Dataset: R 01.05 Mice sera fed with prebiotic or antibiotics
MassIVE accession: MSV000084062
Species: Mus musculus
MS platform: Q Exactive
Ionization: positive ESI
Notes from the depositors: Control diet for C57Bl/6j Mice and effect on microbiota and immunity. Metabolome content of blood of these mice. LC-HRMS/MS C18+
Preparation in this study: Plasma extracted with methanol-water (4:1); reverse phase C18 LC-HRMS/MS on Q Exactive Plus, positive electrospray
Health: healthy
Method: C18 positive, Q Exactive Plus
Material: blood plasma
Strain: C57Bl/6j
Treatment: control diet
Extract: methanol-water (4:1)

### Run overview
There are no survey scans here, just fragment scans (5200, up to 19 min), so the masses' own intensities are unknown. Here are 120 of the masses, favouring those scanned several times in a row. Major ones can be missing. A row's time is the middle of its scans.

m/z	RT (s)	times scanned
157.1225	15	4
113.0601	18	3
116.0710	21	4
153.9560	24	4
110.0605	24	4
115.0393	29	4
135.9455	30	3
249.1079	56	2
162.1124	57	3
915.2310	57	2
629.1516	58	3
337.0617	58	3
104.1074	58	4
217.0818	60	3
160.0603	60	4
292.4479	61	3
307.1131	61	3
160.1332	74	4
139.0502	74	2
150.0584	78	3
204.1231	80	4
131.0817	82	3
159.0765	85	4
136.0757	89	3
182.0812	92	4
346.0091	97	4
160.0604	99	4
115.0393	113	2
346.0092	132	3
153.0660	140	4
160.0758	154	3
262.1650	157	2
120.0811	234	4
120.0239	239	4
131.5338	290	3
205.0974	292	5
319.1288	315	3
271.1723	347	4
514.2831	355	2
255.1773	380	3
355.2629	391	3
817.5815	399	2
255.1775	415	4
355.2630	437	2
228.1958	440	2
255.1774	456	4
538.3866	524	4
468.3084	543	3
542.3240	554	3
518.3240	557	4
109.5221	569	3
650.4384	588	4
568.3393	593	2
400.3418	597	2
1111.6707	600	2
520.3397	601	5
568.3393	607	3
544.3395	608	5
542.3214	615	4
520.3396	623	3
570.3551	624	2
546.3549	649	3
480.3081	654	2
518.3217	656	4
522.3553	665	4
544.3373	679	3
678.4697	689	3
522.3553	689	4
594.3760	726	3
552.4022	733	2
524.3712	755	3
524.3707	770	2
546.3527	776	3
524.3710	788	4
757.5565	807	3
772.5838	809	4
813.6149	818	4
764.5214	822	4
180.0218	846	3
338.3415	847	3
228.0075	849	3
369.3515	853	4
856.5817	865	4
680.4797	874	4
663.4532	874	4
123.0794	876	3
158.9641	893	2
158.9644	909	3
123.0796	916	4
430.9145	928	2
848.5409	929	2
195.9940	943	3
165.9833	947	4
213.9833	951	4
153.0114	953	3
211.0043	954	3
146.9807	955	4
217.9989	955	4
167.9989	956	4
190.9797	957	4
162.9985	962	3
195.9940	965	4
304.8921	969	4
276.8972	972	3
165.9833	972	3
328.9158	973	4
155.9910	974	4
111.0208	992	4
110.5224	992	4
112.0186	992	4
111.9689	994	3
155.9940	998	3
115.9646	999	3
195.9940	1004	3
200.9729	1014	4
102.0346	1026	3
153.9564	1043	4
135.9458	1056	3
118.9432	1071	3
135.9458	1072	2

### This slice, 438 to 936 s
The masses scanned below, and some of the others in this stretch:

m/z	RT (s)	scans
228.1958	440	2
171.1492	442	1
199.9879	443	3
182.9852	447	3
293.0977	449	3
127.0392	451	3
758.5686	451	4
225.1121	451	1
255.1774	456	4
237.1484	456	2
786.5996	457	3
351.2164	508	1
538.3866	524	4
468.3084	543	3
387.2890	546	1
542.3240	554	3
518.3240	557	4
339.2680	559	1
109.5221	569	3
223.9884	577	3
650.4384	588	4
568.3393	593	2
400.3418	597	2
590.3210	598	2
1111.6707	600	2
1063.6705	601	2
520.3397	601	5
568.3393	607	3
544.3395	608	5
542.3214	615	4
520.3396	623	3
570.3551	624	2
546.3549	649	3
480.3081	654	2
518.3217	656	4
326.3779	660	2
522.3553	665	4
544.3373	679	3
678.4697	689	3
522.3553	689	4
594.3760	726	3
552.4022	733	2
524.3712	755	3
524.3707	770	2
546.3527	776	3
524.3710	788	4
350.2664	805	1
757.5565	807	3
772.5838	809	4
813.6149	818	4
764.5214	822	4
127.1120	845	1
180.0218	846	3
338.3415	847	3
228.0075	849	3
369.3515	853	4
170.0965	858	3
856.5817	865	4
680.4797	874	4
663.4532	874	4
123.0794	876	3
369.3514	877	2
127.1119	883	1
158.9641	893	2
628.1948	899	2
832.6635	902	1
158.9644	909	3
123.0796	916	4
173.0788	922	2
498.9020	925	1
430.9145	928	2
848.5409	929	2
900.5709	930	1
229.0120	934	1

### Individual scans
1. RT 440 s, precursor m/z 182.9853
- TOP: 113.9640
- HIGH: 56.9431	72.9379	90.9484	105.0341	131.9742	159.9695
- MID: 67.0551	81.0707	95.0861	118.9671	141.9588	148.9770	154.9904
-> Likely inorganic or metal-containing ion. (p = 0.80)

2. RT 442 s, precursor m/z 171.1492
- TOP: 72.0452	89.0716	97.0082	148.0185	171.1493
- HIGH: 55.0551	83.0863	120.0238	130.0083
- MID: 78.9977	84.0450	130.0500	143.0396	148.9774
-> C9H19N2O+; most likely C9H18N2O as [M+H]+. No structure assigned.

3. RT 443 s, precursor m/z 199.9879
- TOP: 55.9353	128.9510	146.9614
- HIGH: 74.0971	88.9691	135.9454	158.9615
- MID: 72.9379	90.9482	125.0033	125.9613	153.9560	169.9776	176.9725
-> Likely inorganic or metal-containing ion. (p = 0.80)

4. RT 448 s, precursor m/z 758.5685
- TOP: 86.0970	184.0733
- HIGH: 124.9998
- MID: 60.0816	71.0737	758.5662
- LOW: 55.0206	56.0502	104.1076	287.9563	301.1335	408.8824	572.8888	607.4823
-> Fragments are those of a phosphatidylcholine. Mass fits PC 34:2, C42H80NO8P, as [M+H]+.
Assigned peaks: m/z 758.5662 C42H81NO8P+ (precursor); m/z 184.0733 C5H15NO4P+; m/z 124.9998 C2H6O4P+; m/z 86.0970 C5H12N+; m/z 60.0816 C3H10N+

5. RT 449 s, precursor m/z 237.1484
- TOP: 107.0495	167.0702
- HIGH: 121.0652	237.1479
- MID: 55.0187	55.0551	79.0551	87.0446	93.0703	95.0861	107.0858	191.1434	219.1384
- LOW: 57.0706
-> Composition C14H21O3+; not identified further. (p = 1.00).
Assigned peaks: m/z 237.1479 C14H21O3+ (precursor); m/z 219.1384 C14H19O2+; m/z 191.1434 C13H19O+; m/z 167.0702 C9H11O3+; m/z 121.0652 C8H9O+; m/z 107.0858 C8H11+; m/z 107.0495 C7H7O+; m/z 95.0861 C7H11+; m/z 93.0703 C7H9+; m/z 87.0446 C4H7O2+; m/z 79.0551 C6H7+; m/z 57.0706 C4H9+; m/z 55.0551 C4H7+; m/z 55.0187 C3H3O+
Ranked candidates for C14H20O3 [M+H]+: pentyl 3-(4-hydroxyphenyl)propanoate, CCCCCOC(=O)CCc1ccc(O)cc1 0.06; 3-[4-hydroxy-3-(3-methylbutyl)phenyl]propanoic acid, CC(C)CCc1cc(CCC(=O)O)ccc1O 0.03; 2-methylbutyl 3-(4-hydroxyphenyl)propanoate, CCC(C)COC(=O)CCc1ccc(O)cc1 0.03; not listed 0.88

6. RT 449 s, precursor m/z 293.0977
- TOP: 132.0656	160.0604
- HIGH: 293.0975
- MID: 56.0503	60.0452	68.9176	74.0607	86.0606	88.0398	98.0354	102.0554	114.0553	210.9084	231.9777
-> EDTA, C10H16N2O8, [M+H]+, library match (level 2). SMILES O=C(O)CN(CCN(CC(=O)O)CC(=O)O)CC(=O)O. Compound class: Carboxylic acids and derivatives.
Assigned peaks: m/z 293.0975 C10H17N2O8+ (precursor); m/z 160.0604 C6H10NO4+ (piece *CCN(CC(=O)O)CC(=O)O); m/z 132.0656 C5H10NO3+; m/z 114.0553 C5H8NO2+; m/z 102.0554 C4H8NO2+; m/z 88.0398 C3H6NO2+; m/z 86.0606 C4H8NO+; m/z 74.0607 C3H8NO+; m/z 60.0452 C2H6NO+; m/z 56.0503 C3H6N+

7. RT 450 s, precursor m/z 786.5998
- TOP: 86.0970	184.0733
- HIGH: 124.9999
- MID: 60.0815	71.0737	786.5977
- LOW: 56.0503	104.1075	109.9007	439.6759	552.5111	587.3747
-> Level 3: PC 36:2 | C44H84NO8P | [M+H]+. Sum composition; the individual chains are not resolved.
Assigned peaks: m/z 786.5977 C44H85NO8P+ (precursor); m/z 184.0733 C5H15NO4P+; m/z 124.9999 C2H6O4P+; m/z 86.0970 C5H12N+; m/z 60.0815 C3H10N+; m/z 56.0503 C3H6N+

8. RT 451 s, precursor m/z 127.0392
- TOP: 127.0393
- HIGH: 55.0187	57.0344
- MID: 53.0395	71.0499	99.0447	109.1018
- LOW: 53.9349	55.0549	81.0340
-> Composition C6H7O3+; not identified further. (p = 1.00). Class: Pyrans.
Assigned peaks: m/z 127.0393 C6H7O3+ (precursor); m/z 99.0447 C5H7O2+; m/z 81.0340 C5H5O+; m/z 71.0499 C4H7O+; m/z 57.0344 C3H5O+; m/z 55.0549 C4H7+; m/z 55.0187 C3H3O+; m/z 53.0395 C4H5+

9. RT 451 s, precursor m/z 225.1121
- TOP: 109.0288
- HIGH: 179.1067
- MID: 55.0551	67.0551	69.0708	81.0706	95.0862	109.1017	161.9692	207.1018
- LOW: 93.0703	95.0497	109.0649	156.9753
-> C12H17O4+; most likely C12H16O4 as [M+H]+. No structure assigned. (p = 0.95).
Assigned peaks: m/z 207.1018 C12H15O3+; m/z 179.1067 C11H15O2+; m/z 109.1017 C8H13+; m/z 109.0288 C6H5O2+; m/z 95.0862 C7H11+; m/z 95.0497 C6H7O+; m/z 81.0706 C6H9+; m/z 69.0708 C5H9+; m/z 67.0551 C5H7+; m/z 55.0551 C4H7+

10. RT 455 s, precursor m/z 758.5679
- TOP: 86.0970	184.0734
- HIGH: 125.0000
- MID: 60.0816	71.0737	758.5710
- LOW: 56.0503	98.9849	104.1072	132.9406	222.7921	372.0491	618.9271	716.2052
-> PC 34:2, C42H80NO8P, [M+H]+; phosphatidylcholine by its class-specific fragments.
Assigned peaks: m/z 758.5710 C42H81NO8P+ (precursor); m/z 184.0734 C5H15NO4P+; m/z 125.0000 C2H6O4P+; m/z 86.0970 C5H12N+; m/z 60.0816 C3H10N+

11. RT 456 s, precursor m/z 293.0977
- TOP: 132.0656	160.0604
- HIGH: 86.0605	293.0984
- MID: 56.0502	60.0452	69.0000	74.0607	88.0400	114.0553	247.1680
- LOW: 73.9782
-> C10H16N2O8, seen as [M+H]+. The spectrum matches EDTA, O=C(O)CN(CCN(CC(=O)O)CC(=O)O)CC(=O)O (MSI level 2). Class: Organic acids and derivatives > Carboxylic acids and derivatives.
Assigned peaks: m/z 293.0984 C10H17N2O8+ (precursor); m/z 160.0604 C6H10NO4+ (piece *CCN(CC(=O)O)CC(=O)O); m/z 132.0656 C5H10NO3+; m/z 114.0553 C5H8NO2+; m/z 88.0400 C3H6NO2+; m/z 86.0605 C4H8NO+; m/z 74.0607 C3H8NO+; m/z 60.0452 C2H6NO+; m/z 56.0502 C3H6N+

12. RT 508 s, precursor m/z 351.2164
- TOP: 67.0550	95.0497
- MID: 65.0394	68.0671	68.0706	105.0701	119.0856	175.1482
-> C20H31O5+; most likely C20H30O5 as [M+H]+. No structure assigned. (p = 0.80).
Assigned peaks: m/z 175.1482 C13H19+; m/z 119.0856 C9H11+; m/z 105.0701 C8H9+; m/z 95.0497 C6H7O+; m/z 67.0550 C5H7+; m/z 65.0394 C5H5+
Ranked candidates: CC=CC=CC(=O)OC1(C)C(=O)OC(C(C)CC(C)=CC)C(C)C1O as [M+H]+ 0.09; Streptenol H, CC=CC=CC(=O)CC(O)CCOC(CCO)CC(=O)C=CC=CC as [M+H]+ 0.05; CC=CC=CC(=O)OC1C(C)C(C(C)CC(C)=CC)OC(=O)C1(C)O as [M+H]+ 0.04; Desacetylcolforsin, C=CC1(C)CC(=O)C2(O)C(C)(O1)C(O)C(O)C1C(C)(C)CCC(O)C12C as [M+H-H2O]+ 0.03; not listed 0.79

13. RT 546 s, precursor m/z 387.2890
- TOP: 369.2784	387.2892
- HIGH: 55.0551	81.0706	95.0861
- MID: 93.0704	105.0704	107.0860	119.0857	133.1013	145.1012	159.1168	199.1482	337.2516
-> Composition C25H39O3+; not identified further. (p = 1.00). Class: Steroids and steroid derivatives.
Assigned peaks: m/z 387.2892 C25H39O3+ (precursor); m/z 199.1482 C15H19+; m/z 159.1168 C12H15+; m/z 145.1012 C11H13+; m/z 133.1013 C10H13+; m/z 119.0857 C9H11+; m/z 107.0860 C8H11+; m/z 105.0704 C8H9+; m/z 95.0861 C7H11+; m/z 93.0704 C7H9+; m/z 81.0706 C6H9+; m/z 55.0551 C4H7+

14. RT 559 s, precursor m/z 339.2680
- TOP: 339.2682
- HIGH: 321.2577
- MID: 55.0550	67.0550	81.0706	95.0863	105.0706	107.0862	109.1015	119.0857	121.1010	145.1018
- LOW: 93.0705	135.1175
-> Tentative composition C24H35O+. (p = 0.80).
Assigned peaks: m/z 339.2682 C24H35O+ (precursor); m/z 321.2577 C24H33+; m/z 145.1018 C11H13+; m/z 135.1175 C10H15+; m/z 121.1010 C9H13+; m/z 119.0857 C9H11+; m/z 109.1015 C8H13+; m/z 107.0862 C8H11+; m/z 105.0706 C8H9+; m/z 95.0863 C7H11+; m/z 93.0705 C7H9+; m/z 81.0706 C6H9+; m/z 67.0550 C5H7+; m/z 55.0550 C4H7+

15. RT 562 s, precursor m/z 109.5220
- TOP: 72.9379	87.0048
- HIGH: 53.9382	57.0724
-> Likely inorganic or metal-containing ion. This scan alone may not settle the call. (p = 0.78)

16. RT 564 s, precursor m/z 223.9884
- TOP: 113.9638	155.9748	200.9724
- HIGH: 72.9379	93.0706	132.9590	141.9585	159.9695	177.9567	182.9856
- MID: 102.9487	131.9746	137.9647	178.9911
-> Likely inorganic or metal-containing ion. (p = 0.80)

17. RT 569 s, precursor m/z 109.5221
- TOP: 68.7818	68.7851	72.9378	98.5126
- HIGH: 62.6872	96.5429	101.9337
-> Likely inorganic or metal-containing ion. This scan alone may not settle the call. (p = 0.78)

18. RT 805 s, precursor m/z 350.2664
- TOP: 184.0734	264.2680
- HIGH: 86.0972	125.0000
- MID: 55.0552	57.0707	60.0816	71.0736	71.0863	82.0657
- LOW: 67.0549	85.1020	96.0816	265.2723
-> Losses from the precursor: C3H2O3 to 264.2680. Fragments with one fitting formula: 86.0972 C5H12N+, 82.0657 C5H8N+, 71.0863 C5H11+, 60.0816 C3H10N+, 57.0707 C4H9+. No confident formula. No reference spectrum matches.

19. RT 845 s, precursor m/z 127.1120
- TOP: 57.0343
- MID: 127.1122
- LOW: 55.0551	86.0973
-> Tentative composition C8H15O+. (p = 0.87).
Assigned peaks: m/z 127.1122 C8H15O+ (precursor); m/z 57.0343 C3H5O+

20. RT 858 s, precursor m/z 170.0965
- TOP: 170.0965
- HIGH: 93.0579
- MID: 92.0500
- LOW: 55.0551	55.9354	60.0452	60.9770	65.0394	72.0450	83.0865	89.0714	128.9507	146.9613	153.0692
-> Composition C12H12N+; not identified further. (p = 1.00). Class: Benzene and substituted derivatives.
Assigned peaks: m/z 170.0965 C12H12N+ (precursor); m/z 93.0579 C6H7N+•; m/z 92.0500 C6H6N+; m/z 65.0394 C5H5+; m/z 55.0551 C4H7+

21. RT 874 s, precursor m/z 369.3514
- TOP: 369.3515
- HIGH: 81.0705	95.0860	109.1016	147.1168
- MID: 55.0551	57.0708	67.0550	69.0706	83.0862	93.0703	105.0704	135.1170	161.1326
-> Composition C27H45+; not identified further. (p = 1.00). Class: Steroids and steroid derivatives.
Assigned peaks: m/z 369.3515 C27H45+ (precursor); m/z 161.1326 C12H17+; m/z 147.1168 C11H15+; m/z 135.1170 C10H15+; m/z 109.1016 C8H13+; m/z 105.0704 C8H9+; m/z 95.0860 C7H11+; m/z 93.0703 C7H9+; m/z 83.0862 C6H11+; m/z 81.0705 C6H9+; m/z 69.0706 C5H9+; m/z 67.0550 C5H7+; m/z 57.0708 C4H9+; m/z 55.0551 C4H7+
Ranked candidates: Cholestan-3-One, CC(C)CCCC(C)C1CCC2C3CCC4CC(=O)CCC4(C)C3CCC12C as [M+H-H2O]+ 0.18; 5-beta-cholestan-3-beta,6-beta-diol, CC(C)CCCC(C)C1CCC2C3CC(O)C4CC(O)CCC4(C)C3CCC12C as [M+H-2H2O]+ 0.07; 5beta-cholestane-3alpha,7alpha-diol, CC(C)CCCC(C)C1CCC2C3C(O)CC4CC(O)CCC4(C)C3CCC12C as [M+H-2H2O]+ 0.06; 5alpha-Hydroxycholesterol, CC(C)CCCC(C)C1CCC2C3CCC4(O)CC(O)CCC4(C)C3CCC12C as [M+H-2H2O]+ 0.06; CC(C)CCCC(C)C1CCC2C3CCC4CC(O)CC(O)C4(C)C3CCC12C as [M+H-2H2O]+ 0.05; not listed 0.58

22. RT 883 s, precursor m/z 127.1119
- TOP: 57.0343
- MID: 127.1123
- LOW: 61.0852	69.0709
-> Composition C8H15O+; not identified further. (p = 0.92).
Assigned peaks: m/z 127.1123 C8H15O+ (precursor); m/z 69.0709 C5H9+; m/z 57.0343 C3H5O+

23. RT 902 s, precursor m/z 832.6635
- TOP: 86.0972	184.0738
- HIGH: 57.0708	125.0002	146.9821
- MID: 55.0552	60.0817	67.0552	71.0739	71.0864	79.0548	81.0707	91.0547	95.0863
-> Fragments with one fitting formula: 95.0863 C7H11+, 91.0547 C7H7+, 86.0972 C5H12N+, 81.0707 C6H9+, 79.0548 C6H7+, 71.0864 C5H11+. No confident formula. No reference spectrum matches.

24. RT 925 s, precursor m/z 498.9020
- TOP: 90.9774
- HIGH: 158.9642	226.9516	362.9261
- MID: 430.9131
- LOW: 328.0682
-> Likely salt cluster ion. (p = 0.80)

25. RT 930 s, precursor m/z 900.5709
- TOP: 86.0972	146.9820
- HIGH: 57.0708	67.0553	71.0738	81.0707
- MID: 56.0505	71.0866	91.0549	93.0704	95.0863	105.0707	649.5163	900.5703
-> Fragments with one fitting formula: 105.0707 C8H9+, 95.0863 C7H11+, 93.0704 C7H9+, 91.0549 C7H7+, 86.0972 C5H12N+, 81.0707 C6H9+. No confident formula. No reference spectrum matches.

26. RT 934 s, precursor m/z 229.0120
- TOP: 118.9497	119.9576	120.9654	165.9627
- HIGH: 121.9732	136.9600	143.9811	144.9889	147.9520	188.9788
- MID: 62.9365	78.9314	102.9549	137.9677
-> Likely inorganic or metal-containing ion. (p = 0.80)

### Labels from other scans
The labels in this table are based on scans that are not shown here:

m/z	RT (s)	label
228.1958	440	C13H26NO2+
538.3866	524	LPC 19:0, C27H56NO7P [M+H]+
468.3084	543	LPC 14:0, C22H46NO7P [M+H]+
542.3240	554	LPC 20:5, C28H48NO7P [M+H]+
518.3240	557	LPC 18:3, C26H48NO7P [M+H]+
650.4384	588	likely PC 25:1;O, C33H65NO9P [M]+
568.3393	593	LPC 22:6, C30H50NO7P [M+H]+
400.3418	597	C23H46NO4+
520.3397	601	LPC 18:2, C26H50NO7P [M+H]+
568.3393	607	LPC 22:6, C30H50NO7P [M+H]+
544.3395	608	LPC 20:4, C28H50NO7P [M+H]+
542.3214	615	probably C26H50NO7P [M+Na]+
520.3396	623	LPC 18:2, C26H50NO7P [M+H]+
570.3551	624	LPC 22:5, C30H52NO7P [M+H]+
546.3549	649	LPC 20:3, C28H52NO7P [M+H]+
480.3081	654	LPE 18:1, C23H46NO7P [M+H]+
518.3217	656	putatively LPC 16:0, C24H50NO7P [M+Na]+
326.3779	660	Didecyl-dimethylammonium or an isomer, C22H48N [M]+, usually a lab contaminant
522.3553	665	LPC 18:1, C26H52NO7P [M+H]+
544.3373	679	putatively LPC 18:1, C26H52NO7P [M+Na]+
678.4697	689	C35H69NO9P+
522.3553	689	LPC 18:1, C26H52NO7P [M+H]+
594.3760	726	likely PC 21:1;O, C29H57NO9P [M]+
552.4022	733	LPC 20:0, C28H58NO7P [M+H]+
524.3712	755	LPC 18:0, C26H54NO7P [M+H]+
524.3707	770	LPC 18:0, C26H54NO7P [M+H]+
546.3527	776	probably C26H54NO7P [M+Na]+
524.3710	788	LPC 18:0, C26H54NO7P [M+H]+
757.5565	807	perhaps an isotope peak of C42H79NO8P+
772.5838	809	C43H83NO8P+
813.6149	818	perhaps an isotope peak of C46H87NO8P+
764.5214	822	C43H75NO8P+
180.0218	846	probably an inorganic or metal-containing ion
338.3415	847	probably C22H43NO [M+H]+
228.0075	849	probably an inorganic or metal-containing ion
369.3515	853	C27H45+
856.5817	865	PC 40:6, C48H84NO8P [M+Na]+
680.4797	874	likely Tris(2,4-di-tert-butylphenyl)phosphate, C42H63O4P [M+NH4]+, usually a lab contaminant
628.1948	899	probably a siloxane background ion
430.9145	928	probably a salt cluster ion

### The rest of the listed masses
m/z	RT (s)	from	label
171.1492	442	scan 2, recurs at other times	probably C9H18N2O [M+H]+ (perhaps background, or a peak's tail)
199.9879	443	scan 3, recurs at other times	probably an inorganic or metal-containing ion (perhaps background, or a peak's tail)
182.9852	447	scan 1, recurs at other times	probably an inorganic or metal-containing ion (perhaps background, or a peak's tail)
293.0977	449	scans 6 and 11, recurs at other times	putatively EDTA, C10H16N2O8 [M+H]+, usually a lab contaminant (perhaps background, or a peak's tail)
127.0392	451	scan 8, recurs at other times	C6H7O3+ (perhaps background, or a peak's tail)
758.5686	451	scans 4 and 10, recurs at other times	PC 34:2, C42H80NO8P [M+H]+ (perhaps background, or a peak's tail)
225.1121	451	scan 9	probably C12H16O4 [M+H]+
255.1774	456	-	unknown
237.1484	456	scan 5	C14H21O3+
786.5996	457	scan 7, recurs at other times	PC 36:2, C44H84NO8P [M+H]+ (perhaps background, or a peak's tail)
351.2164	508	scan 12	probably C20H30O5 [M+H]+
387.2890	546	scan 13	C25H39O3+
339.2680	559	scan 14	tentatively C24H35O+
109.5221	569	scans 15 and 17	probably an inorganic or metal-containing ion
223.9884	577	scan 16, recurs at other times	probably an inorganic or metal-containing ion (perhaps background, or a peak's tail)
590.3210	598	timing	probably [M+Na]+ of the molecule that gives 568.3393 (LPC 22:6)
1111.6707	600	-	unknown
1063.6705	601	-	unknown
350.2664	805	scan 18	unknown
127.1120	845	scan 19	tentatively C8H15O+
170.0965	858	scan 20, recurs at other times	C12H12N+ (perhaps background, or a peak's tail)
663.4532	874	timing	probably [M+H]+ of the molecule that gives 680.4797 (likely Tris(2,4-di-tert-butylphenyl)phosphate), usually a lab contaminant
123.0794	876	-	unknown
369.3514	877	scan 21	C27H45+
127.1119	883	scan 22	C8H15O+
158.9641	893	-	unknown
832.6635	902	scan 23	unknown
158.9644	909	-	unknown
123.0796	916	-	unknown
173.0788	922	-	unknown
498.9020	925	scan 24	probably a salt cluster ion
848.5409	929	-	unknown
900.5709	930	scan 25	unknown
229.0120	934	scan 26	probably an inorganic or metal-containing ion

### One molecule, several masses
- At 593 s, 2 masses probably come from one molecule, LPC 22:6 (C30H50NO7P): 568.3393 [M+H]+ and 590.3210 [M+Na]+.
- At 874 s, 2 masses probably come from one molecule, likely Tris(2,4-di-tert-butylphenyl)phosphate (C42H63O4P), usually a lab contaminant: 680.4797 [M+NH4]+ and 663.4532 [M+H]+.